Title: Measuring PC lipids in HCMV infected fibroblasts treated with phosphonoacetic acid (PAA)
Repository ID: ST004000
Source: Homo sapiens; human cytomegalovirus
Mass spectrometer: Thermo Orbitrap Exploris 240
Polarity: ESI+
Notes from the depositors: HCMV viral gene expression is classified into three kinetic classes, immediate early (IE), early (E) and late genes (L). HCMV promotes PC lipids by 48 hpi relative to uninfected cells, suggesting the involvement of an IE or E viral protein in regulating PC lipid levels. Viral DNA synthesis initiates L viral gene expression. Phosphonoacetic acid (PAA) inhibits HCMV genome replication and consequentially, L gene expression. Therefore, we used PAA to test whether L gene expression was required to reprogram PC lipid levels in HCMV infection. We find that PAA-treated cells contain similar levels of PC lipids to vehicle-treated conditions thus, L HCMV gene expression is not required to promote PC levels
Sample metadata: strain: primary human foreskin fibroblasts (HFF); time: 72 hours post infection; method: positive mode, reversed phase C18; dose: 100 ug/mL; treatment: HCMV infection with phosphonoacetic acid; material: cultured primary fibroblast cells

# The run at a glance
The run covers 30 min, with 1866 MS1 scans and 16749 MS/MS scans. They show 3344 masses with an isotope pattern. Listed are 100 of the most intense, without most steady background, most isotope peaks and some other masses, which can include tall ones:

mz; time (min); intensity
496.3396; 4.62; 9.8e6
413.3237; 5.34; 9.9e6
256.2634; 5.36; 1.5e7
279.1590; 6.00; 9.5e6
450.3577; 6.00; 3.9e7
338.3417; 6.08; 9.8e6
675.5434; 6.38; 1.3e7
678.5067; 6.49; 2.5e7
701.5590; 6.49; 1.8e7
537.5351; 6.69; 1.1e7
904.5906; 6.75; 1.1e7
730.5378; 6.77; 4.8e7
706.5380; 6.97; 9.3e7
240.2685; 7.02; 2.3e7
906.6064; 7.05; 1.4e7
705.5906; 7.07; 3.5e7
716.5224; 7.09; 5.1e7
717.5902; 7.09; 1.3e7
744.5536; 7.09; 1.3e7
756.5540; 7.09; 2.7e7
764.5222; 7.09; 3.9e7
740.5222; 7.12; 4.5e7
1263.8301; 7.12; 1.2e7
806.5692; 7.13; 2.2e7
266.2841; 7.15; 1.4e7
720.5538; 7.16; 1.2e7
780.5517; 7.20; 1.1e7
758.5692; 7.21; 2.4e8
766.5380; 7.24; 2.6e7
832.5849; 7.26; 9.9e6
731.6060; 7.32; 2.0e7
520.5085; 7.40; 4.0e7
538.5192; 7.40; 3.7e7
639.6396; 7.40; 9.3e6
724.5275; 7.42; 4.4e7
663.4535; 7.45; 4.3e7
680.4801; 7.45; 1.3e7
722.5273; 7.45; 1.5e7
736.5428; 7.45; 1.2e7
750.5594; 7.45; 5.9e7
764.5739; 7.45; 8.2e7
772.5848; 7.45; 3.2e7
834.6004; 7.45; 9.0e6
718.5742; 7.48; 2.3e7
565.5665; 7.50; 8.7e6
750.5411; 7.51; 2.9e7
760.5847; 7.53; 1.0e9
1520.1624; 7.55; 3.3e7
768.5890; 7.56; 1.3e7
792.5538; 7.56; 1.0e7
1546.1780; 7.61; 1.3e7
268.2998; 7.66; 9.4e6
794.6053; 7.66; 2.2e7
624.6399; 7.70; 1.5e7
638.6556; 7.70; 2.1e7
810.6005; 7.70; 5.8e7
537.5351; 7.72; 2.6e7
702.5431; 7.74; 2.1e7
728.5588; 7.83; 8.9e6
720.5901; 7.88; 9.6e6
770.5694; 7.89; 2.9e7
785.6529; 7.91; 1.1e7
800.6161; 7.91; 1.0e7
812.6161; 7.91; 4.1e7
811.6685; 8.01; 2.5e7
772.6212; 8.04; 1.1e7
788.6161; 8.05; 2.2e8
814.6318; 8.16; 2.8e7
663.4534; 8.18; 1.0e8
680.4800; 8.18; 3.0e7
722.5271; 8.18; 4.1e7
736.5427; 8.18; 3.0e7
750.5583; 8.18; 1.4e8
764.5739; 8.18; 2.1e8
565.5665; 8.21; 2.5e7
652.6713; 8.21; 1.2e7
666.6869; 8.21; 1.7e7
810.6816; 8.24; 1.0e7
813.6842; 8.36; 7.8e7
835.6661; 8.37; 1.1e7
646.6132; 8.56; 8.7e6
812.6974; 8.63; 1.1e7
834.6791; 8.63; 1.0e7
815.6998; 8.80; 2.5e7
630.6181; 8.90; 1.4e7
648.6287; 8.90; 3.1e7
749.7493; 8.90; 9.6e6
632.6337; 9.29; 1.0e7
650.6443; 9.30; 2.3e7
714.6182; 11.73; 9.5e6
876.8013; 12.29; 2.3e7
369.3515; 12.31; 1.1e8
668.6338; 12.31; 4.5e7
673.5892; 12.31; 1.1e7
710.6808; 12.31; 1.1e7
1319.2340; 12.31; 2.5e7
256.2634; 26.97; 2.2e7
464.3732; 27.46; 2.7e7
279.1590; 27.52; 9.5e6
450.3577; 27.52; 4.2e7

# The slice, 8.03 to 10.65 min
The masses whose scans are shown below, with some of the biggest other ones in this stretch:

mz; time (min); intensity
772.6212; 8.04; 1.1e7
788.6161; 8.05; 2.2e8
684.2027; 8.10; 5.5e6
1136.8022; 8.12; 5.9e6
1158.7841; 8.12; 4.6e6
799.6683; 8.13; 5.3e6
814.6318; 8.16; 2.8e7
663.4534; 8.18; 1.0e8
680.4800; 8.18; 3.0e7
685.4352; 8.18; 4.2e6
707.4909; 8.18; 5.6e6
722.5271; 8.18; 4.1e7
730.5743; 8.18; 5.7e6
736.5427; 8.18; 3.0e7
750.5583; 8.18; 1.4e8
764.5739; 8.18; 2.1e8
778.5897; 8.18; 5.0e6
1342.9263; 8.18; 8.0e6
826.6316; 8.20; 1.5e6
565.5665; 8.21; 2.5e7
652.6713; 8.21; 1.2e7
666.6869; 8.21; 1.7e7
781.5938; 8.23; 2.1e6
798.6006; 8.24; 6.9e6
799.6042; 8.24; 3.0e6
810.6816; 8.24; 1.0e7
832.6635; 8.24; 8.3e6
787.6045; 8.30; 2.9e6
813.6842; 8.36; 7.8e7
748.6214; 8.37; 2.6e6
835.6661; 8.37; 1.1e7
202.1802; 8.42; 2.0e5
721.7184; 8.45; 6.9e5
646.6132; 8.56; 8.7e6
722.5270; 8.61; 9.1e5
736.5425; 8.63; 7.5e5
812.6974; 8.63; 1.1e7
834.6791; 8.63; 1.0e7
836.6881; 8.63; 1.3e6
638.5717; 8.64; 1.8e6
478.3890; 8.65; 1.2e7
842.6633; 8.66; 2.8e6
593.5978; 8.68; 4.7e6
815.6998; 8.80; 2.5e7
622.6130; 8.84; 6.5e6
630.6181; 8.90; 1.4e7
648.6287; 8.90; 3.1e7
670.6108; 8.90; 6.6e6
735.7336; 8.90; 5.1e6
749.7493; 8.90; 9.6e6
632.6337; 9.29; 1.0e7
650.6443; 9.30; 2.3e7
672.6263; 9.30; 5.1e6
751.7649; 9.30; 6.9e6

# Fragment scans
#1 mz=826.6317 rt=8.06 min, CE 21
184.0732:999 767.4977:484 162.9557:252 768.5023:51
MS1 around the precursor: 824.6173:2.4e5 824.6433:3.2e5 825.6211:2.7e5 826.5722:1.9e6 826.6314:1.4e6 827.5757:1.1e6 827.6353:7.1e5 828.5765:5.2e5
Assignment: Likely formula C47H88NO8P ([M+H]+, ion C47H89NO8P+). Class: Glycerophospholipids. The spectrum may be mixed.
Fragment ions:
  184.0732 C5H15NO4P+

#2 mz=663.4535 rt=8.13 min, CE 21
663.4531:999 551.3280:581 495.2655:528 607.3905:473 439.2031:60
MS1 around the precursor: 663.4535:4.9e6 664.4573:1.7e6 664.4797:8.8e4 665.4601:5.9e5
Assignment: Likely Tris(2,4-di-tert-butylphenyl)phosphate, CC(C)(C)c1ccc(OP(=O)(Oc2ccc(C(C)(C)C)cc2C(C)(C)C)Oc2ccc(C(C)(C)C)cc2C(C)(C)C)c(C(C)(C)C)c1 (C42H63O4P, [M+H]+). Class: Organic phosphoric acids and derivatives.
Ranked candidates for C42H63O4P [M+H]+:
  Tris(2,4-di-tert-butylphenyl)phosphate, CC(C)(C)c1ccc(OP(=O)(Oc2ccc(C(C)(C)C)cc2C(C)(C)C)Oc2ccc(C(C)(C)C)cc2C(C)(C)C)c(C(C)(C)C)c1 (0.81)
  other (0.19)
Fragment ions:
  439.2031 C26H32O4P+
  495.2655 C30H40O4P+
  551.3280 C34H48O4P+
  607.3905 C38H56O4P+
  663.4531 C42H64O4P+ (precursor)

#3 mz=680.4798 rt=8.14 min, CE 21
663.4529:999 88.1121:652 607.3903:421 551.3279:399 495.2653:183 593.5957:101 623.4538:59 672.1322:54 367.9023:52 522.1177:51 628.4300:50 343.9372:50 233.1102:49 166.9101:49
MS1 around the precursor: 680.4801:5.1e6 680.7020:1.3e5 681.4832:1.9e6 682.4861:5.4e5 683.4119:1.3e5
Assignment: Best ion formula, uncertain: C42H67NO4P+.
Fragment ions:
  495.2653 C30H40O4P+
  551.3279 C34H48O4P+
  607.3903 C38H56O4P+
  663.4529 C42H64O4P+

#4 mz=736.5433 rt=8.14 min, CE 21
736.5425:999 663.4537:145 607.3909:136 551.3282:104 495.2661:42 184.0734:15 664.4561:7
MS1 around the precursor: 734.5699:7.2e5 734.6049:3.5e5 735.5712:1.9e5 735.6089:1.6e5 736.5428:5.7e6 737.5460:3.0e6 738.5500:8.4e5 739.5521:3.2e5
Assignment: Formula candidates: C46H75NO4P+ 0.17.

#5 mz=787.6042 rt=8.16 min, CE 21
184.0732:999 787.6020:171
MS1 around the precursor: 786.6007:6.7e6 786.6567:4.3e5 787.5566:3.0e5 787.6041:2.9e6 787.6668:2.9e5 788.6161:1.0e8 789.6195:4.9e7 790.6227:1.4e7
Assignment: Ion formula C44H85NO8P+; adduct and structure open. Class: Glycerophospholipids. What was isolated is the M+1 isotope of that ion.

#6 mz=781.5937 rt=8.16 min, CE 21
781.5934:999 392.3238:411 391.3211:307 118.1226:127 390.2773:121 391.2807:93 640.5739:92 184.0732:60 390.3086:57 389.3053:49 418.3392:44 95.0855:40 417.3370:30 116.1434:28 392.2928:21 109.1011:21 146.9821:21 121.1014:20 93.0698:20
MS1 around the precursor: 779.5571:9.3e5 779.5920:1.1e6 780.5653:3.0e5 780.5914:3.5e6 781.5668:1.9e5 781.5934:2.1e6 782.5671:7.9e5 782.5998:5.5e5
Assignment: Ion formula C45H83NO7P+; adduct and structure open. What was isolated is the M+1 isotope of that ion.

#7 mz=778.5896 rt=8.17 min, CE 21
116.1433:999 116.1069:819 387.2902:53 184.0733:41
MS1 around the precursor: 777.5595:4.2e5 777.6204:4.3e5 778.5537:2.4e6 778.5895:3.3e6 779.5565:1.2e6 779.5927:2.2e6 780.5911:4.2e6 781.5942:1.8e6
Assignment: Not annotated.

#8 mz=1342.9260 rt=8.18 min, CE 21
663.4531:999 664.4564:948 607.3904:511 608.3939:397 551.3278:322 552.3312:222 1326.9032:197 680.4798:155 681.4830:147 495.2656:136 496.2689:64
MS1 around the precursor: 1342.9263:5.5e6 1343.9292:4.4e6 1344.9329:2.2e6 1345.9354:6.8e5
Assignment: Elutes with scan 2, and the two masses fit one molecule, C42H63O4P, as [M+H]+ there and [2M+NH4]+ here. The ion is then C84H130NO8P2+.

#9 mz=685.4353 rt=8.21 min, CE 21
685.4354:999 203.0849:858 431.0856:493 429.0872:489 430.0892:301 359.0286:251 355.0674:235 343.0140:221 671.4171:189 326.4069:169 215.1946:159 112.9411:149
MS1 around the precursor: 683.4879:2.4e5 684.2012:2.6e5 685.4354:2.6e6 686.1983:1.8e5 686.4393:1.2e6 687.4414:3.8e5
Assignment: Appears at about the same time as scan 2, and together they fit one molecule, C42H63O4P, as [M+H]+ there and [M+Na]+ here. So this ion is probably C42H63NaO4P+.

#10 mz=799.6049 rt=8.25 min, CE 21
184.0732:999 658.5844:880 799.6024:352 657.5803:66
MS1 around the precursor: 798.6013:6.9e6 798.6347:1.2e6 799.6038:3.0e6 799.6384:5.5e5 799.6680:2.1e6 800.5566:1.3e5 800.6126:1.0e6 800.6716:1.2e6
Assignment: Ion formula C45H85NO8P+; adduct and structure open. Class: Glycerophospholipids. What was isolated is the M+1 isotope of that ion.

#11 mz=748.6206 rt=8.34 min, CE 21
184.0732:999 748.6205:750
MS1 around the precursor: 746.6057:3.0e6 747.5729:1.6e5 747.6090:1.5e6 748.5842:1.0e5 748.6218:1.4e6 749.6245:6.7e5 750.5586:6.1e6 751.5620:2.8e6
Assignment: Likely formula C42H86NO7P ([M+H]+, ion C42H87NO7P+). Class: Glycerophospholipids.
Fragment ions:
  184.0732 C5H15NO4P+
  748.6205 C42H87NO7P+ (precursor)

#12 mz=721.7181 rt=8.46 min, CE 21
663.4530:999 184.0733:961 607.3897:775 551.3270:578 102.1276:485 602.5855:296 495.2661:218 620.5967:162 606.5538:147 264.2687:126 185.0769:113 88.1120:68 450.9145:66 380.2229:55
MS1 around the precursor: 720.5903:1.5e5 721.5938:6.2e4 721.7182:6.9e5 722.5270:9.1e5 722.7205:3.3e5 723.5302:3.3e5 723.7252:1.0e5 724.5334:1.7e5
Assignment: No confident match or formula.

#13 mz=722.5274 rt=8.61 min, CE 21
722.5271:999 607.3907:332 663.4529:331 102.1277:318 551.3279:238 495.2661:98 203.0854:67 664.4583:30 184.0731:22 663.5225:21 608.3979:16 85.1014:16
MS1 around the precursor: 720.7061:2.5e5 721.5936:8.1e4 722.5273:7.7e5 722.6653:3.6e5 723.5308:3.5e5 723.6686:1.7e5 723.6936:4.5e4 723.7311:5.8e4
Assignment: Precursor loses C3H9N to 663.4529. Formula candidates: C45H73NO4P+ 0.30.

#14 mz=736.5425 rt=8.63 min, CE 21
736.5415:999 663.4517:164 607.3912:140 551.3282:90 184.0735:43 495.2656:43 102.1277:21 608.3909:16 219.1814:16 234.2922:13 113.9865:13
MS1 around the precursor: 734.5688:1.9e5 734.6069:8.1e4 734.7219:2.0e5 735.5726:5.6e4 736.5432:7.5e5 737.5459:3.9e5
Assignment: Formula candidates: C46H75NO4P+ 0.40.

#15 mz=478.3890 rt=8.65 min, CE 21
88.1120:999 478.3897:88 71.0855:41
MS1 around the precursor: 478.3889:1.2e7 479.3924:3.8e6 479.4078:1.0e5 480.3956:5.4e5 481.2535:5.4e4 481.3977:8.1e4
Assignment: Best ion formula, uncertain: C29H52NO4+.
Fragment ions:
  71.0855 C5H11+
  88.1120 C5H14N+
  478.3897 C29H52NO4+ (precursor)

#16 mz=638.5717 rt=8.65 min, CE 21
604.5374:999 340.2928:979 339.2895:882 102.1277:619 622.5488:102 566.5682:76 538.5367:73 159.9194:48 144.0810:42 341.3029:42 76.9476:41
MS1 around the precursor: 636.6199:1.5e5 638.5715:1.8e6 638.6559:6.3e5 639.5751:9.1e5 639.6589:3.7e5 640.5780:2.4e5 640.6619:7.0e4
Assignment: Ion formula C39H76NO5+; adduct and structure open.

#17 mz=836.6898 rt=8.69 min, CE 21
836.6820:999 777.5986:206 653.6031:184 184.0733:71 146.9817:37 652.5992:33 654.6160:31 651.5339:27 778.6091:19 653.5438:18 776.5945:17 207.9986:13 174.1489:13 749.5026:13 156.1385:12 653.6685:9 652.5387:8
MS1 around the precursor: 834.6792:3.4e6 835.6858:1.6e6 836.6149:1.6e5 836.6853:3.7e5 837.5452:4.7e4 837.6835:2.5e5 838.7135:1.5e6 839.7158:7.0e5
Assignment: No confident match or formula.

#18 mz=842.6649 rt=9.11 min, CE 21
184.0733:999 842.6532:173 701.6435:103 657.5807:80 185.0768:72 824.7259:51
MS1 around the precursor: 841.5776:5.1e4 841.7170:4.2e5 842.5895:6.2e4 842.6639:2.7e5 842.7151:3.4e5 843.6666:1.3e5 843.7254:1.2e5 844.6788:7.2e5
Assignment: Ion formula C48H93NO8P+; adduct and structure open. Class: Glycerophospholipids.
Fragment ions:
  184.0733 C5H15NO4P+
  657.5807 C43H77O4+
  701.6435 C46H85O4+
  842.6532 C48H93NO8P+ (precursor)

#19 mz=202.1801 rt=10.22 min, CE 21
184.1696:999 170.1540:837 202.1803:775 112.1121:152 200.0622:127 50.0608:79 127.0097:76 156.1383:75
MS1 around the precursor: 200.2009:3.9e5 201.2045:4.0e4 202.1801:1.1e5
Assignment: Likely formula C11H23NO2 ([M+H]+, ion C11H24NO2+).
Ranked candidates for C11H23NO2 [M+H]+:
  11-aminoundecanoicacid, NCCCCCCCCCCC(=O)O (0.11)
  other (0.89)
Fragment ions:
  112.1121 C7H14N+
  156.1383 C9H18NO+
  170.1540 C10H20NO+
  184.1696 C11H22NO+
  202.1803 C11H24NO2+ (precursor)

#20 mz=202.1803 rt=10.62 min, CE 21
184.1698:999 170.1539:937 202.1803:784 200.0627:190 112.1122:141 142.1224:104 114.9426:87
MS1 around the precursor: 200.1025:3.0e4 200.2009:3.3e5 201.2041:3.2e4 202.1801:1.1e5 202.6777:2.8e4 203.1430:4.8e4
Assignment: Likely formula C11H23NO2 ([M+H]+, ion C11H24NO2+).
Ranked candidates for C11H23NO2 [M+H]+:
  11-aminoundecanoicacid, NCCCCCCCCCCC(=O)O (0.11)
  other (0.89)
Fragment ions:
  112.1122 C7H14N+
  142.1224 C8H16NO+
  170.1539 C10H20NO+
  184.1698 C11H22NO+
  202.1803 C11H24NO2+ (precursor)

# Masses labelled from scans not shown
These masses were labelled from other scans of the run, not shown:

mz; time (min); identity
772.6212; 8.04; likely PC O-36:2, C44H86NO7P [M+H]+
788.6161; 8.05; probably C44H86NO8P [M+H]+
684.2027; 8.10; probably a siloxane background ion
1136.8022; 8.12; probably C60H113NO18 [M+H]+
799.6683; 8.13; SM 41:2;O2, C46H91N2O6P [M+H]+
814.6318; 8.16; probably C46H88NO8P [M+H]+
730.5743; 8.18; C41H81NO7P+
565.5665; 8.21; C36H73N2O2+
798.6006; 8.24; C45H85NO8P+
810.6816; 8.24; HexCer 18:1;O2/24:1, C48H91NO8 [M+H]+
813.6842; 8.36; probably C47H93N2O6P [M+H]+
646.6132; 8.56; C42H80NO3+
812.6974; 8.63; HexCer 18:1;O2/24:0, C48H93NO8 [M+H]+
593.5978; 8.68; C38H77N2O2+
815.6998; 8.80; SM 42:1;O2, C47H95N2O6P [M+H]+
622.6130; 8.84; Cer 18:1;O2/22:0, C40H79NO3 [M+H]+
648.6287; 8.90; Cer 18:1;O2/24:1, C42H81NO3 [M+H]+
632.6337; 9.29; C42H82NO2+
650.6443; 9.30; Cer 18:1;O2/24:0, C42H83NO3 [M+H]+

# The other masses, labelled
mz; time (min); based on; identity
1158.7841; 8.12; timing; probably [M+Na]+ of the molecule that gives 1136.8022 (C60H113NO18)
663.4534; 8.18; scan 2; likely Tris(2,4-di-tert-butylphenyl)phosphate, C42H63O4P [M+H]+, usually a lab contaminant
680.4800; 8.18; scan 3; tentatively C42H67NO4P+
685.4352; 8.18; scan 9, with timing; probably [M+Na]+ of the molecule that gives 663.4534 (likely Tris(2,4-di-tert-butylphenyl)phosphate), usually a lab contaminant
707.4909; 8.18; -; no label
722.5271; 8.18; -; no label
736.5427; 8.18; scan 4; no label
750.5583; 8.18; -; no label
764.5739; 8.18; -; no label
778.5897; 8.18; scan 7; no label
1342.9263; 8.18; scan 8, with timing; probably [2M+NH4]+ of the molecule that gives 663.4534 (likely Tris(2,4-di-tert-butylphenyl)phosphate), usually a lab contaminant
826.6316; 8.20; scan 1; probably C47H88NO8P [M+H]+ (the spectrum may be mixed)
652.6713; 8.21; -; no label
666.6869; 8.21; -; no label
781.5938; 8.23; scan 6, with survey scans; probably an isotope peak of 780.5909
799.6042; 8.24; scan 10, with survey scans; probably an isotope peak of 798.6006
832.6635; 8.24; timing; probably [M+Na]+ of the molecule that gives 810.6816 (HexCer 18:1;O2/24:1)
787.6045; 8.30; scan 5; perhaps an isotope peak of C44H85NO8P+
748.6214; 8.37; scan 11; probably C42H86NO7P [M+H]+
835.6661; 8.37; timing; probably [M+Na]+ of the molecule that gives 813.6842 (C47H93N2O6P)
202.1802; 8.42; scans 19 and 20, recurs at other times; probably C11H23NO2 [M+H]+ (perhaps background, or a peak's tail)
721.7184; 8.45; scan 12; no label
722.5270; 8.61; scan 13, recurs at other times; no label (perhaps background, or a peak's tail)
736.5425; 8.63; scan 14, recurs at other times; no label (perhaps background, or a peak's tail)
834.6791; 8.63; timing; probably [M+Na]+ of the molecule that gives 812.6974 (HexCer 18:1;O2/24:0)
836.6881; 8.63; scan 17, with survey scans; probably an isotope peak of 834.6791
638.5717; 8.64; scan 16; probably C39H76NO5+
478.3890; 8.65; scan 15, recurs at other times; tentatively C29H52NO4+ (perhaps background, or a peak's tail)
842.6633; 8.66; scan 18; C48H93NO8P+
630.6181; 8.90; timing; probably [M+H-H2O]+ of the molecule that gives 648.6287 (Cer 18:1;O2/24:1)
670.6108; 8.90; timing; probably [M+Na]+ of the molecule that gives 648.6287 (Cer 18:1;O2/24:1)
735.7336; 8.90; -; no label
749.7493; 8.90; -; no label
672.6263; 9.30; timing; probably [M+Na]+ of the molecule that gives 650.6443 (Cer 18:1;O2/24:0)
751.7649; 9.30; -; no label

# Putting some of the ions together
- At 8.12 min, 2 masses probably come from one molecule, C60H113NO18: 1136.8022 [M+H]+ and 1158.7841 [M+Na]+.
- At 8.18 min, 3 masses probably come from one molecule, likely Tris(2,4-di-tert-butylphenyl)phosphate (C42H63O4P), usually a lab contaminant: 663.4534 [M+H]+, 685.4352 [M+Na]+ and 1342.9263 [2M+NH4]+.
- At 8.24 min, 2 masses probably come from one molecule, HexCer 18:1;O2/24:1 (C48H91NO8): 810.6816 [M+H]+ and 832.6635 [M+Na]+.
- At 8.36 min, 2 masses probably come from one molecule, C47H93N2O6P: 813.6842 [M+H]+ and 835.6661 [M+Na]+.
- At 8.63 min, 2 masses probably come from one molecule, HexCer 18:1;O2/24:0 (C48H93NO8): 812.6974 [M+H]+ and 834.6791 [M+Na]+.
- At 8.90 min, 3 masses probably come from one molecule, Cer 18:1;O2/24:1 (C42H81NO3): 648.6287 [M+H]+, 670.6108 [M+Na]+ and 630.6181 [M+H-H2O]+.
- At 9.30 min, 2 masses probably come from one molecule, Cer 18:1;O2/24:0 (C42H83NO3): 650.6443 [M+H]+ and 672.6263 [M+Na]+.